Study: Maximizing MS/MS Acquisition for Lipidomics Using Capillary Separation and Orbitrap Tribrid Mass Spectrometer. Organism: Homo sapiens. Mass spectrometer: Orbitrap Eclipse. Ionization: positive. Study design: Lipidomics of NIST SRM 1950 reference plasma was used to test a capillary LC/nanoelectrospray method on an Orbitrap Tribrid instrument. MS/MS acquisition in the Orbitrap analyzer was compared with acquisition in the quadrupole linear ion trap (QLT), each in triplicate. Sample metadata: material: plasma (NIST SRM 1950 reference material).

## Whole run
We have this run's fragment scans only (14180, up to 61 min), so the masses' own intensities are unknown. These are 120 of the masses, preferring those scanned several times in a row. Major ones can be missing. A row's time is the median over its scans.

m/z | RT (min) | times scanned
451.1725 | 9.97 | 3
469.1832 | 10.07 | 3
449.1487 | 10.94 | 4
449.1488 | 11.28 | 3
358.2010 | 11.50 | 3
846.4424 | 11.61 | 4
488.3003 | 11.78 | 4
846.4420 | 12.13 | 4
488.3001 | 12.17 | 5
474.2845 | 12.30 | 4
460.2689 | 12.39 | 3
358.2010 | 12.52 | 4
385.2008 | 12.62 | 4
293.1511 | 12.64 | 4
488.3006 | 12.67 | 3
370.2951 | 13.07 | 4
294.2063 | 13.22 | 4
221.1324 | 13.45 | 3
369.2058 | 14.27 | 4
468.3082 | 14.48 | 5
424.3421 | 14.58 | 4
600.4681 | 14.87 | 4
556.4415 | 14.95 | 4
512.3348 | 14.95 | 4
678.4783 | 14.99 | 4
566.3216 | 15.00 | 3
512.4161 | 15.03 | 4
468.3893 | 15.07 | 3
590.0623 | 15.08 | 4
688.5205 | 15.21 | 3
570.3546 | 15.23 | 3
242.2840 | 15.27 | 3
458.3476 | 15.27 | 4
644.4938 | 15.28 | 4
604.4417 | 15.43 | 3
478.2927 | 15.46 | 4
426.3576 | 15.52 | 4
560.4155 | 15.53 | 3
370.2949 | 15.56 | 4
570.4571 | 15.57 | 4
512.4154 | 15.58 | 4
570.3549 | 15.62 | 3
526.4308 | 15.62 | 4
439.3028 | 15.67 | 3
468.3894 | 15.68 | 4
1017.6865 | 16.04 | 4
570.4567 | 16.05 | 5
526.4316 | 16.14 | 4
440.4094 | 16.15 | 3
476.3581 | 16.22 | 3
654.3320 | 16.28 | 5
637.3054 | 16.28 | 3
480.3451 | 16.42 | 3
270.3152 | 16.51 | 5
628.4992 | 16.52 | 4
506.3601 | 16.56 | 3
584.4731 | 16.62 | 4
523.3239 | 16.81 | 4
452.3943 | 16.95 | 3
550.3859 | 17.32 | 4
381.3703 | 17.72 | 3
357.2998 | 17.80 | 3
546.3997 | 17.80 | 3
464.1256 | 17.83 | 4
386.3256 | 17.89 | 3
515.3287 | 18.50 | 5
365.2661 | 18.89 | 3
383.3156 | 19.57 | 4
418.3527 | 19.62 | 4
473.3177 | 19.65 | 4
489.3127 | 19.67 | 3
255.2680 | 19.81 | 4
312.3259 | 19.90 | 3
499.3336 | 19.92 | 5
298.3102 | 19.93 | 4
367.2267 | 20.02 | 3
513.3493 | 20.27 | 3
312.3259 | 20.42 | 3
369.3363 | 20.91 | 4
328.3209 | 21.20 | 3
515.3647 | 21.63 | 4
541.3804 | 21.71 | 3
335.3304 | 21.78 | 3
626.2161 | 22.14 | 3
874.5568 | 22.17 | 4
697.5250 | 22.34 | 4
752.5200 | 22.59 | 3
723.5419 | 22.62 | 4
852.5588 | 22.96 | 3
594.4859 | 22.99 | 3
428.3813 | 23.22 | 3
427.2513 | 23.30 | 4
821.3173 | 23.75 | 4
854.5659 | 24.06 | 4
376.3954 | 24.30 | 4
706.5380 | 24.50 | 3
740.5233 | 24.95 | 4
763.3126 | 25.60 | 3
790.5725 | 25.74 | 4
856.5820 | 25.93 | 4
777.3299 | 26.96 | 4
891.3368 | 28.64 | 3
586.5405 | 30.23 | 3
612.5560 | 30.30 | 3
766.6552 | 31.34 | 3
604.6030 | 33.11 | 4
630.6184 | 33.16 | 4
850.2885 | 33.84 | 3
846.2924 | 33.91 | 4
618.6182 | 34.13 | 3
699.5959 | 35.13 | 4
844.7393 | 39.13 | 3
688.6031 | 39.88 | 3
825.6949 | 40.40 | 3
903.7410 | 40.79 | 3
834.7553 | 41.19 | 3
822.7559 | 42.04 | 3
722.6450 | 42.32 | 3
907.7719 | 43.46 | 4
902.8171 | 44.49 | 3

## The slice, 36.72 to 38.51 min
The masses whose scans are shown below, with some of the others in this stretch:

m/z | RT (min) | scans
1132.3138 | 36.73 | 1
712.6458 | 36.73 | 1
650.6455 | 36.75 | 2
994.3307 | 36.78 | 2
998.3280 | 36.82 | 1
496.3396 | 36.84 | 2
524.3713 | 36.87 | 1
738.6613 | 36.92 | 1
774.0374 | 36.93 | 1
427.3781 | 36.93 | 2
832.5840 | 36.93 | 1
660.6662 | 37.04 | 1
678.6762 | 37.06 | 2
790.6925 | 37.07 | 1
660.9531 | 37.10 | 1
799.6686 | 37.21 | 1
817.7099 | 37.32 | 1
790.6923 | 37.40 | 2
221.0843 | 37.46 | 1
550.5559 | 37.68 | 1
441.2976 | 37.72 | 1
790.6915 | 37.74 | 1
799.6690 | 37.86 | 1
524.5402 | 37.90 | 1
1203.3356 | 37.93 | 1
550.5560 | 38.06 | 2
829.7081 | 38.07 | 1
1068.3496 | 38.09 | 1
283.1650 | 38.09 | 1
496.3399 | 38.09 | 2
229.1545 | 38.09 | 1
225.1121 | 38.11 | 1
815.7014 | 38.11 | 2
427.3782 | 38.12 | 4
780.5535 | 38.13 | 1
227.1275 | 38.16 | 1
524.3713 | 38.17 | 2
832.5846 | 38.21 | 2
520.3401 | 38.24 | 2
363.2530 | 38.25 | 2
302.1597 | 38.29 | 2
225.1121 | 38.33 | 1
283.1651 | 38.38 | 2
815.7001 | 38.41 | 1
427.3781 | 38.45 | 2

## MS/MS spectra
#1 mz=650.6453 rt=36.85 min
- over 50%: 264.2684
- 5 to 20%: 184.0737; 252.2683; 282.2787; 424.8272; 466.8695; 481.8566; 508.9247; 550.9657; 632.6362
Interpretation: Cer 18:1;O2/24:0, C42H83NO3, [M+H]+; ceramide by its class-specific fragments.
Annotated peaks: 252.2683: C17H34N+; 264.2684: C18H34N+; 282.2787: C18H36NO+

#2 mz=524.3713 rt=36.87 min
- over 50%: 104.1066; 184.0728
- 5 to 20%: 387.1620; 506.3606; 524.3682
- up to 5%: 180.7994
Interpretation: Fragments are those of a lysophosphatidylcholine. Mass fits LPC 18:0, C26H54NO7P, as [M+H]+.
Annotated peaks: 104.1066: C5H14NO+; 184.0728: C5H15NO4P+; 506.3606: C26H53NO6P+ loss of H2O; 524.3682: precursor

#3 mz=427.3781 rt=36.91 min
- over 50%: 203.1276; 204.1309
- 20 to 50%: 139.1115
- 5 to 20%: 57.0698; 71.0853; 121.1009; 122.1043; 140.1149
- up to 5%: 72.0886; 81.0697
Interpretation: Likely formula C26H50O4 ([M+H]+, ion C26H51O4+). Class: Fatty Acyls.
Annotated peaks: 57.0698: C4H9+; 71.0853: C5H11+; 121.1009: C9H13+; 139.1115: C9H15O+; 203.1276: C10H19O4+

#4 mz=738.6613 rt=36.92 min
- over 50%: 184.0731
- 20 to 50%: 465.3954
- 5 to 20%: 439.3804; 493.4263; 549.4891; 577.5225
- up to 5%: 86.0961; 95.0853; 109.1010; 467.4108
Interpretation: [M+NH4]+ of TG 42:1, C45H84O6 (rule-based lipid annotation).
Annotated peaks: 95.0853: C7H11+; 109.1010: C8H13+

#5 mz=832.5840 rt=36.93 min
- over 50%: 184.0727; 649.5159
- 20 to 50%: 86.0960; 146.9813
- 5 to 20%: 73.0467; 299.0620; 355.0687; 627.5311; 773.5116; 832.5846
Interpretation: The ion is C46H84NNaO8P+. Class: Glycerophospholipids.
Annotated peaks: 86.0960: C5H12N+; 146.9813: C2H5NaO4P+; 832.5846: precursor

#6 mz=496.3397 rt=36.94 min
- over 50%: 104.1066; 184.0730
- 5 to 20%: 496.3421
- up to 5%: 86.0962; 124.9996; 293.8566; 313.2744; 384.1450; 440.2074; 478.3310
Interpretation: LPC 16:0, C24H50NO7P, [M+H]+; lysophosphatidylcholine by its class-specific fragments. Branching and the place of the chain on the backbone are not determined.
Annotated peaks: 86.0962: C5H12N+; 104.1066: C5H14NO+; 184.0730: C5H15NO4P+; 496.3421: precursor

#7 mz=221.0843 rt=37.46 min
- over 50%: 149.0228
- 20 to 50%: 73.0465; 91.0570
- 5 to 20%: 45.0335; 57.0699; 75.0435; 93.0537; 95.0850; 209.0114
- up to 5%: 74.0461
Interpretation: Small ions: 95.0850 C7H11+, 93.0537 C3H9O3+, 75.0435 C3H7O2+, 57.0699 C4H9+, 45.0335 C2H5O+.

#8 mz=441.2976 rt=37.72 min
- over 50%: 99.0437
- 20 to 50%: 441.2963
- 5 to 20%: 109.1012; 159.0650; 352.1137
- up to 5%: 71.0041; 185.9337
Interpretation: Small ions: 159.0650 C7H11O4+, 109.1012 C8H13+, 99.0437 C5H7O2+. Formula candidates: C21H46O7P+, score 0.40.

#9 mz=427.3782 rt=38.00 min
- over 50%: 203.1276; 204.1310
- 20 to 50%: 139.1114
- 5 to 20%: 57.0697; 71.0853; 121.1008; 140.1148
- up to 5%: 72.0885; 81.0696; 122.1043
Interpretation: Likely formula C26H50O4 ([M+H]+, ion C26H51O4+). Class: Fatty Acyls.
Annotated peaks: 57.0697: C4H9+; 71.0853: C5H11+; 121.1008: C9H13+; 139.1114: C9H15O+; 203.1276: C10H19O4+

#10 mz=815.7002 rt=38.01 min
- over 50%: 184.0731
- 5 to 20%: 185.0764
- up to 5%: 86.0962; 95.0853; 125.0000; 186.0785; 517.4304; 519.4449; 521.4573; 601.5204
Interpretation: sphingomyelin; SM 42:1;O2; C47H95N2O6P; [M+H]+. Sum composition; the individual chains are not resolved.
Annotated peaks: 86.0962: C5H12N+; 184.0731: C5H15NO4P+

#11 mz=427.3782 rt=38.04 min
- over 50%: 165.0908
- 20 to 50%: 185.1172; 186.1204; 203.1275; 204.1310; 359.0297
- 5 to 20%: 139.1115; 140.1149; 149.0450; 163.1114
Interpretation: Likely formula C26H50O4 ([M+H]+, ion C26H51O4+).
Annotated peaks: 139.1115: C9H15O+; 163.1114: C11H15O+; 165.0908: C10H13O2+; 185.1172: C10H17O3+; 203.1275: C10H19O4+
Possible structures for C26H50O4 [M+H]+ (probability): Dioctyl sebacate, CCCCCCCCOC(=O)CCCCCCCCC(=O)OCCCCCCCC 0.25; bis (2ethylhexyl) sebacate, CCCCC(CC)COC(=O)CCCCCCCCC(=O)OCC(CC)CCCC 0.22; bis(6-methylheptyl) decanedioate, CC(C)CCCCCOC(=O)CCCCCCCCC(=O)OCCCCCC(C)C 0.04; other 0.49

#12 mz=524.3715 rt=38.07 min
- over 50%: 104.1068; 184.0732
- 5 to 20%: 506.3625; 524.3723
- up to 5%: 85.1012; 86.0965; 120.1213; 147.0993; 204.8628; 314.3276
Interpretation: Lipid: LPC 18:0 (C26H54NO7P, [M+H]+). The spectrum gives chain length, not branching or attachment site.
Annotated peaks: 86.0965: C5H12N+; 104.1068: C5H14NO+; 184.0732: C5H15NO4P+; 524.3723: precursor

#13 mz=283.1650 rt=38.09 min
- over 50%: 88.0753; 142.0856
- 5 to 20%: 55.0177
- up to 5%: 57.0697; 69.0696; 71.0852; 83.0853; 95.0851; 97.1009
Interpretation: Best ion formula, uncertain: C14H23N2O4+.
Annotated peaks: 55.0177: C3H3O+; 88.0753: C4H10NO+; 142.0856: C7H12NO2+

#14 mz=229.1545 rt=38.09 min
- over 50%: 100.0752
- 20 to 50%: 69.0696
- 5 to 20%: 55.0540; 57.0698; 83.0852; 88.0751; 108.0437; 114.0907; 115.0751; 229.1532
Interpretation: Best ion formula, uncertain: C11H21N2O3+.
Annotated peaks: 55.0540: C4H7+; 57.0698: C4H9+; 69.0696: C5H9+; 83.0852: C6H11+; 88.0751: C4H10NO+; 100.0752: C5H10NO+; 108.0437: C6H6NO+; 114.0907: C6H12NO+; 115.0751: C6H11O2+; 229.1532: precursor

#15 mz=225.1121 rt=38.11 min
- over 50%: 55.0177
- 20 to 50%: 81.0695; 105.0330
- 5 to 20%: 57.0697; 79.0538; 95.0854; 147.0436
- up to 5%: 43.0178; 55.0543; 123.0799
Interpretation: Likely formula C12H16O4 ([M+H]+, ion C12H17O4+).
Annotated peaks: 55.0177: C3H3O+; 57.0697: C4H9+; 79.0538: C6H7+; 81.0695: C6H9+; 95.0854: C7H11+; 105.0330: C7H5O+; 147.0436: C9H7O2+
Possible structures for C12H16O4 [M+H]+ (probability): (2-prop-2-enoyloxycyclohexyl) prop-2-enoate, C=CC(=O)OC1CCCCC1OC(=O)C=C 0.10; (4-prop-2-enoyloxycyclohexyl) prop-2-enoate, C=CC(=O)OC1CCC(OC(=O)C=C)CC1 0.08; (3-prop-2-enoyloxycyclohexyl) prop-2-enoate, C=CC(=O)OC1CCCC(OC(=O)C=C)C1 0.03; other 0.79

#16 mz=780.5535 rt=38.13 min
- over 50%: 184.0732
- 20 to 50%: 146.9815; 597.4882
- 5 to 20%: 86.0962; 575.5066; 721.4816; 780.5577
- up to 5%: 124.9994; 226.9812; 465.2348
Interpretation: The ion is C42H80NNaO8P+. Class: Glycerophospholipids.
Annotated peaks: 86.0962: C5H12N+; 146.9815: C2H5NaO4P+; 575.5066: C40H65NO+•; 597.4882: C39H65O4+; 780.5577: precursor

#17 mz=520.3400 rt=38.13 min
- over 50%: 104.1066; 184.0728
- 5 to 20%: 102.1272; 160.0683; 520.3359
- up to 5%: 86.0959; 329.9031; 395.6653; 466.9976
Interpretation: LPC 18:2, C26H50NO7P, [M+H]+; lysophosphatidylcholine by its class-specific fragments.
Annotated peaks: 86.0959: C5H12N+; 102.1272: C6H16N+; 104.1066: C5H14NO+; 184.0728: C5H15NO4P+; 520.3359: precursor

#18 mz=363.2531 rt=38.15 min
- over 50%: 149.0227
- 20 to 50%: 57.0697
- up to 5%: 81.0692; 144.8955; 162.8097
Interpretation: Likely formula C22H34O4 ([M+H]+, ion C22H35O4+). Class: Benzene and substituted derivatives.
Annotated peaks: 57.0697: C4H9+; 81.0692: C6H9+; 149.0227: C8H5O3+

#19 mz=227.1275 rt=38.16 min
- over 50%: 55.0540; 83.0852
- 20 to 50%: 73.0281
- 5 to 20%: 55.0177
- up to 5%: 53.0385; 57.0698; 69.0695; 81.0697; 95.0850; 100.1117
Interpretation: Likely formula C12H18O4 ([M+H]+, ion C12H19O4+).
Annotated peaks: 55.0177: C3H3O+; 55.0540: C4H7+; 73.0281: C3H5O2+; 83.0852: C6H11+
Possible structures for C12H18O4 [M+H]+ (probability): 1,6-Bis(acryloyloxy)hexane, C=CC(=O)OCCCCCCOC(=O)C=C 0.49; (3-methyl-5-prop-2-enoyloxypentyl) prop-2-enoate, C=CC(=O)OCCC(C)CCOC(=O)C=C 0.07; 2-prop-2-enoyloxyhexyl prop-2-enoate, C=CC(=O)OCC(CCCC)OC(=O)C=C 0.04; 5-prop-2-enoyloxyhexyl prop-2-enoate, C=CC(=O)OCCCCC(C)OC(=O)C=C 0.04; other 0.36

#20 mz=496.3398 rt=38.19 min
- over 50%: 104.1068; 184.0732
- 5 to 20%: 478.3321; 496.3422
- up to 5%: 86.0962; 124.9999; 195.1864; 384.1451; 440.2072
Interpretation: Fragments are those of a lysophosphatidylcholine. Mass fits LPC 16:0, C24H50NO7P, as [M+H]+.
Annotated peaks: 104.1068: C5H14NO+; 184.0732: C5H15NO4P+; 496.3422: precursor

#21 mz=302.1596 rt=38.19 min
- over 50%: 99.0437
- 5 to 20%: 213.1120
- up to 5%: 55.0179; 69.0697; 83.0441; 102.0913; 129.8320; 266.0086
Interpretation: Likely formula C14H20O6 ([M+NH4]+, ion C14H24NO6+).
Annotated peaks: 55.0179: C3H3O+; 99.0437: C5H7O2+; 213.1120: C11H17O4+ loss of C3H7NO2

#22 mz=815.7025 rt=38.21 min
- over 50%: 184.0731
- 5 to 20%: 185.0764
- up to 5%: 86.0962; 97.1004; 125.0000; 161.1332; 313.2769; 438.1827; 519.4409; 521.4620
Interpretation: [M+H]+ of SM 42:1;O2, C47H95N2O6P (rule-based lipid annotation).
Annotated peaks: 86.0962: C5H12N+; 184.0731: C5H15NO4P+

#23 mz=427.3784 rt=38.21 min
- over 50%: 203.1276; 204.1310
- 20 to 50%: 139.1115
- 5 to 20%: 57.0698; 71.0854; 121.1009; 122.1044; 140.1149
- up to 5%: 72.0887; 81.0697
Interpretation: Likely formula C26H50O4 ([M+H]+, ion C26H51O4+). Class: Fatty Acyls.
Annotated peaks: 57.0698: C4H9+; 71.0854: C5H11+; 121.1009: C9H13+; 139.1115: C9H15O+; 203.1276: C10H19O4+

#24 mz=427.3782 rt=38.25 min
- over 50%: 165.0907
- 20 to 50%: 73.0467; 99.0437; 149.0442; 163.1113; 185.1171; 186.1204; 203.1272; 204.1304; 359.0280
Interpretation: Likely formula C26H50O4 ([M+H]+, ion C26H51O4+). Class: Fatty Acyls.
Annotated peaks: 99.0437: C5H7O2+; 163.1113: C11H15O+; 165.0907: C10H13O2+; 185.1171: C10H17O3+; 203.1272: C10H19O4+
Possible structures for C26H50O4 [M+H]+ (probability): Dioctyl sebacate, CCCCCCCCOC(=O)CCCCCCCCC(=O)OCCCCCCCC 0.25; bis (2ethylhexyl) sebacate, CCCCC(CC)COC(=O)CCCCCCCCC(=O)OCC(CC)CCCC 0.22; bis(6-methylheptyl) decanedioate, CC(C)CCCCCOC(=O)CCCCCCCCC(=O)OCCCCCC(C)C 0.04; other 0.49

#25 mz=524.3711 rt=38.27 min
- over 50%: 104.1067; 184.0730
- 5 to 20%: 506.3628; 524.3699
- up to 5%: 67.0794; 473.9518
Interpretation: Fragments are those of a lysophosphatidylcholine. Mass fits LPC 18:0, C26H54NO7P, as [M+H]+.
Annotated peaks: 104.1067: C5H14NO+; 184.0730: C5H15NO4P+; 524.3699: precursor

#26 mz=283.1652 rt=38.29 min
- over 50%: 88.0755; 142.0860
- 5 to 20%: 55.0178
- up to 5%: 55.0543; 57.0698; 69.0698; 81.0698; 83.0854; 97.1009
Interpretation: Best ion formula, uncertain: C14H23N2O4+.
Annotated peaks: 55.0178: C3H3O+; 88.0755: C4H10NO+; 142.0860: C7H12NO2+

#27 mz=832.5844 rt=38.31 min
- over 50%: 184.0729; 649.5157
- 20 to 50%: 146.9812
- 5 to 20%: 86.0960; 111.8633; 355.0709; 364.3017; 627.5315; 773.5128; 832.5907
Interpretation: The ion is C46H84NNaO8P+. Class: Glycerophospholipids.
Annotated peaks: 86.0960: C5H12N+; 146.9812: C2H5NaO4P+

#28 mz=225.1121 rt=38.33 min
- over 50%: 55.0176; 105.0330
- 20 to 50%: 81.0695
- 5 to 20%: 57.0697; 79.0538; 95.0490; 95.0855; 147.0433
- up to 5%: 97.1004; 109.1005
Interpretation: The ion is C12H17O4+.
Annotated peaks: 55.0176: C3H3O+; 57.0697: C4H9+; 79.0538: C6H7+; 81.0695: C6H9+; 95.0490: C6H7O+; 95.0855: C7H11+; 97.1004: C7H13+; 105.0330: C7H5O+; 109.1005: C8H13+; 147.0433: C9H7O2+

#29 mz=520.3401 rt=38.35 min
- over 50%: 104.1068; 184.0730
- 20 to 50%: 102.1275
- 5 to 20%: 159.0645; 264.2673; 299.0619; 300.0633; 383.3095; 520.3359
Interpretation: [M+H]+ of LPC 18:2, C26H50NO7P (rule-based lipid annotation).
Annotated peaks: 102.1275: C6H16N+; 104.1068: C5H14NO+; 159.0645: C7H11O4+; 184.0730: C5H15NO4P+; 264.2673: C18H34N+; 520.3359: precursor

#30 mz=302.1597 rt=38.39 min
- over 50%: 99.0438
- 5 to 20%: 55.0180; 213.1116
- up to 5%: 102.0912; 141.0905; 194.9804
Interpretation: The ion is C14H24NO6+.
Annotated peaks: 55.0180: C3H3O+; 99.0438: C5H7O2+; 213.1116: C11H17O4+ loss of C3H7NO2

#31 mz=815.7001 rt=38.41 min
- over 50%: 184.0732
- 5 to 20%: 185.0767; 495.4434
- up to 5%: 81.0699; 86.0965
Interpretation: [M+H]+ of SM 42:1;O2, C47H95N2O6P (rule-based lipid annotation).
Annotated peaks: 86.0965: C5H12N+; 184.0732: C5H15NO4P+

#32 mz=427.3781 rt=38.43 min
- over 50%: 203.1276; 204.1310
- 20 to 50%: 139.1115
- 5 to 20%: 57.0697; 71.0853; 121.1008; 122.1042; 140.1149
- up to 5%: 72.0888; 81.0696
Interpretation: Likely formula C26H50O4 ([M+H]+, ion C26H51O4+). Class: Fatty Acyls.
Annotated peaks: 57.0697: C4H9+; 71.0853: C5H11+; 121.1008: C9H13+; 139.1115: C9H15O+; 203.1276: C10H19O4+

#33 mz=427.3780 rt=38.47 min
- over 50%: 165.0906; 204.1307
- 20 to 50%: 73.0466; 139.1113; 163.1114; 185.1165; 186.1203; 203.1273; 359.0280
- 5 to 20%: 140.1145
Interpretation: Likely formula C26H50O4 ([M+H]+, ion C26H51O4+). Class: Fatty Acyls.
Annotated peaks: 139.1113: C9H15O+; 163.1114: C11H15O+; 165.0906: C10H13O2+; 185.1165: C10H17O3+; 203.1273: C10H19O4+
Possible structures for C26H50O4 [M+H]+ (probability): Dioctyl sebacate, CCCCCCCCOC(=O)CCCCCCCCC(=O)OCCCCCCCC 0.25; bis (2ethylhexyl) sebacate, CCCCC(CC)COC(=O)CCCCCCCCC(=O)OCC(CC)CCCC 0.22; bis(6-methylheptyl) decanedioate, CC(C)CCCCCOC(=O)CCCCCCCCC(=O)OCCCCCC(C)C 0.04; other 0.49

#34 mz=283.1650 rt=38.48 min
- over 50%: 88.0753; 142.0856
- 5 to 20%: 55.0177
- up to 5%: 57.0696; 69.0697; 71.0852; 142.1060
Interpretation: Best ion formula, uncertain: C14H23N2O4+.
Annotated peaks: 55.0177: C3H3O+; 88.0753: C4H10NO+; 142.0856: C7H12NO2+

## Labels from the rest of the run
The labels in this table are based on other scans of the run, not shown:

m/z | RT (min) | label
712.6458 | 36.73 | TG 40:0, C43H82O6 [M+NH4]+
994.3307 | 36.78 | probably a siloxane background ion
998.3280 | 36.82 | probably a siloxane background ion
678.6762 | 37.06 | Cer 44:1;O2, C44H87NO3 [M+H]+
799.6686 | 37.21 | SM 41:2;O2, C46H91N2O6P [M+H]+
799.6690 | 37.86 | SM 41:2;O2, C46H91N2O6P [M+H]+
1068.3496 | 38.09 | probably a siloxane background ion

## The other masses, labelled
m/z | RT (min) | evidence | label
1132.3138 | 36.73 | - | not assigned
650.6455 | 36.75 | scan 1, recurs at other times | Cer 18:1;O2/24:0, C42H83NO3 [M+H]+ (perhaps background, or a peak's tail)
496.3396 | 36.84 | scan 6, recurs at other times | LPC 16:0, C24H50NO7P [M+H]+ (perhaps background, or a peak's tail)
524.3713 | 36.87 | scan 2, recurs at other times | LPC 18:0, C26H54NO7P [M+H]+ (perhaps background, or a peak's tail)
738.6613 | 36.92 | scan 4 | TG 42:1, C45H84O6 [M+NH4]+
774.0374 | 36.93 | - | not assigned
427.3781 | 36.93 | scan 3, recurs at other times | probably C26H50O4 [M+H]+ (perhaps background, or a peak's tail)
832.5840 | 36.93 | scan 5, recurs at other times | C46H84NNaO8P+ (perhaps background, or a peak's tail)
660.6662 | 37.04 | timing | probably [M+H-H2O]+ of the molecule that gives 678.6762 (Cer 44:1;O2)
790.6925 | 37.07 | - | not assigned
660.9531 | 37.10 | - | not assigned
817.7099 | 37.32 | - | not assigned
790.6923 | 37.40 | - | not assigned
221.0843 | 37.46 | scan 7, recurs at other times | not assigned (perhaps background, or a peak's tail)
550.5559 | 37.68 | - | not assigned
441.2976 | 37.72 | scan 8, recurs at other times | not assigned (perhaps background, or a peak's tail)
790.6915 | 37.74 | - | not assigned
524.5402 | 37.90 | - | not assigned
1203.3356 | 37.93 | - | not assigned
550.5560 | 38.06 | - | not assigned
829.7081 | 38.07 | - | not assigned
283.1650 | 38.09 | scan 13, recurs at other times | tentatively C14H23N2O4+ (perhaps background, or a peak's tail)
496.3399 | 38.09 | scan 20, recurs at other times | LPC 16:0, C24H50NO7P [M+H]+ (perhaps background, or a peak's tail)
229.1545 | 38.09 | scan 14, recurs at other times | tentatively C11H21N2O3+ (perhaps background, or a peak's tail)
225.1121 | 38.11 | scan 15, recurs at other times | probably C12H16O4 [M+H]+ (perhaps background, or a peak's tail)
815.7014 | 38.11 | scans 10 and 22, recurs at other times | SM 42:1;O2, C47H95N2O6P [M+H]+ (perhaps background, or a peak's tail)
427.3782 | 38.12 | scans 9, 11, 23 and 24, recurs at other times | probably C26H50O4 [M+H]+ (perhaps background, or a peak's tail)
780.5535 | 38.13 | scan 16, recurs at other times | C42H80NNaO8P+ (perhaps background, or a peak's tail)
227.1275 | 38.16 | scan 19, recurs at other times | probably C12H18O4 [M+H]+ (perhaps background, or a peak's tail)
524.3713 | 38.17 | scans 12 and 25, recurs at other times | LPC 18:0, C26H54NO7P [M+H]+ (perhaps background, or a peak's tail)
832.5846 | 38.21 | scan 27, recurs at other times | C46H84NNaO8P+ (perhaps background, or a peak's tail)
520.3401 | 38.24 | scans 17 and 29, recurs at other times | LPC 18:2, C26H50NO7P [M+H]+ (perhaps background, or a peak's tail)
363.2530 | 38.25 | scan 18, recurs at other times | probably C22H34O4 [M+H]+ (perhaps background, or a peak's tail)
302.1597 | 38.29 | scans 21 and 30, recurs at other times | probably C14H20O6 [M+NH4]+ (perhaps background, or a peak's tail)
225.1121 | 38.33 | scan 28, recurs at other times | C12H17O4+ (perhaps background, or a peak's tail)
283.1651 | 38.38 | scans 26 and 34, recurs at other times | tentatively C14H23N2O4+ (perhaps background, or a peak's tail)
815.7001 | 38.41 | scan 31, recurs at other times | SM 42:1;O2, C47H95N2O6P [M+H]+ (perhaps background, or a peak's tail)
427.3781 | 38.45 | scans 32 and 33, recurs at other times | probably C26H50O4 [M+H]+ (perhaps background, or a peak's tail)

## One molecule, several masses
- At 37.06 min, 2 masses probably come from one molecule, Cer 44:1;O2 (C44H87NO3): 678.6762 [M+H]+ and 660.6662 [M+H-H2O]+.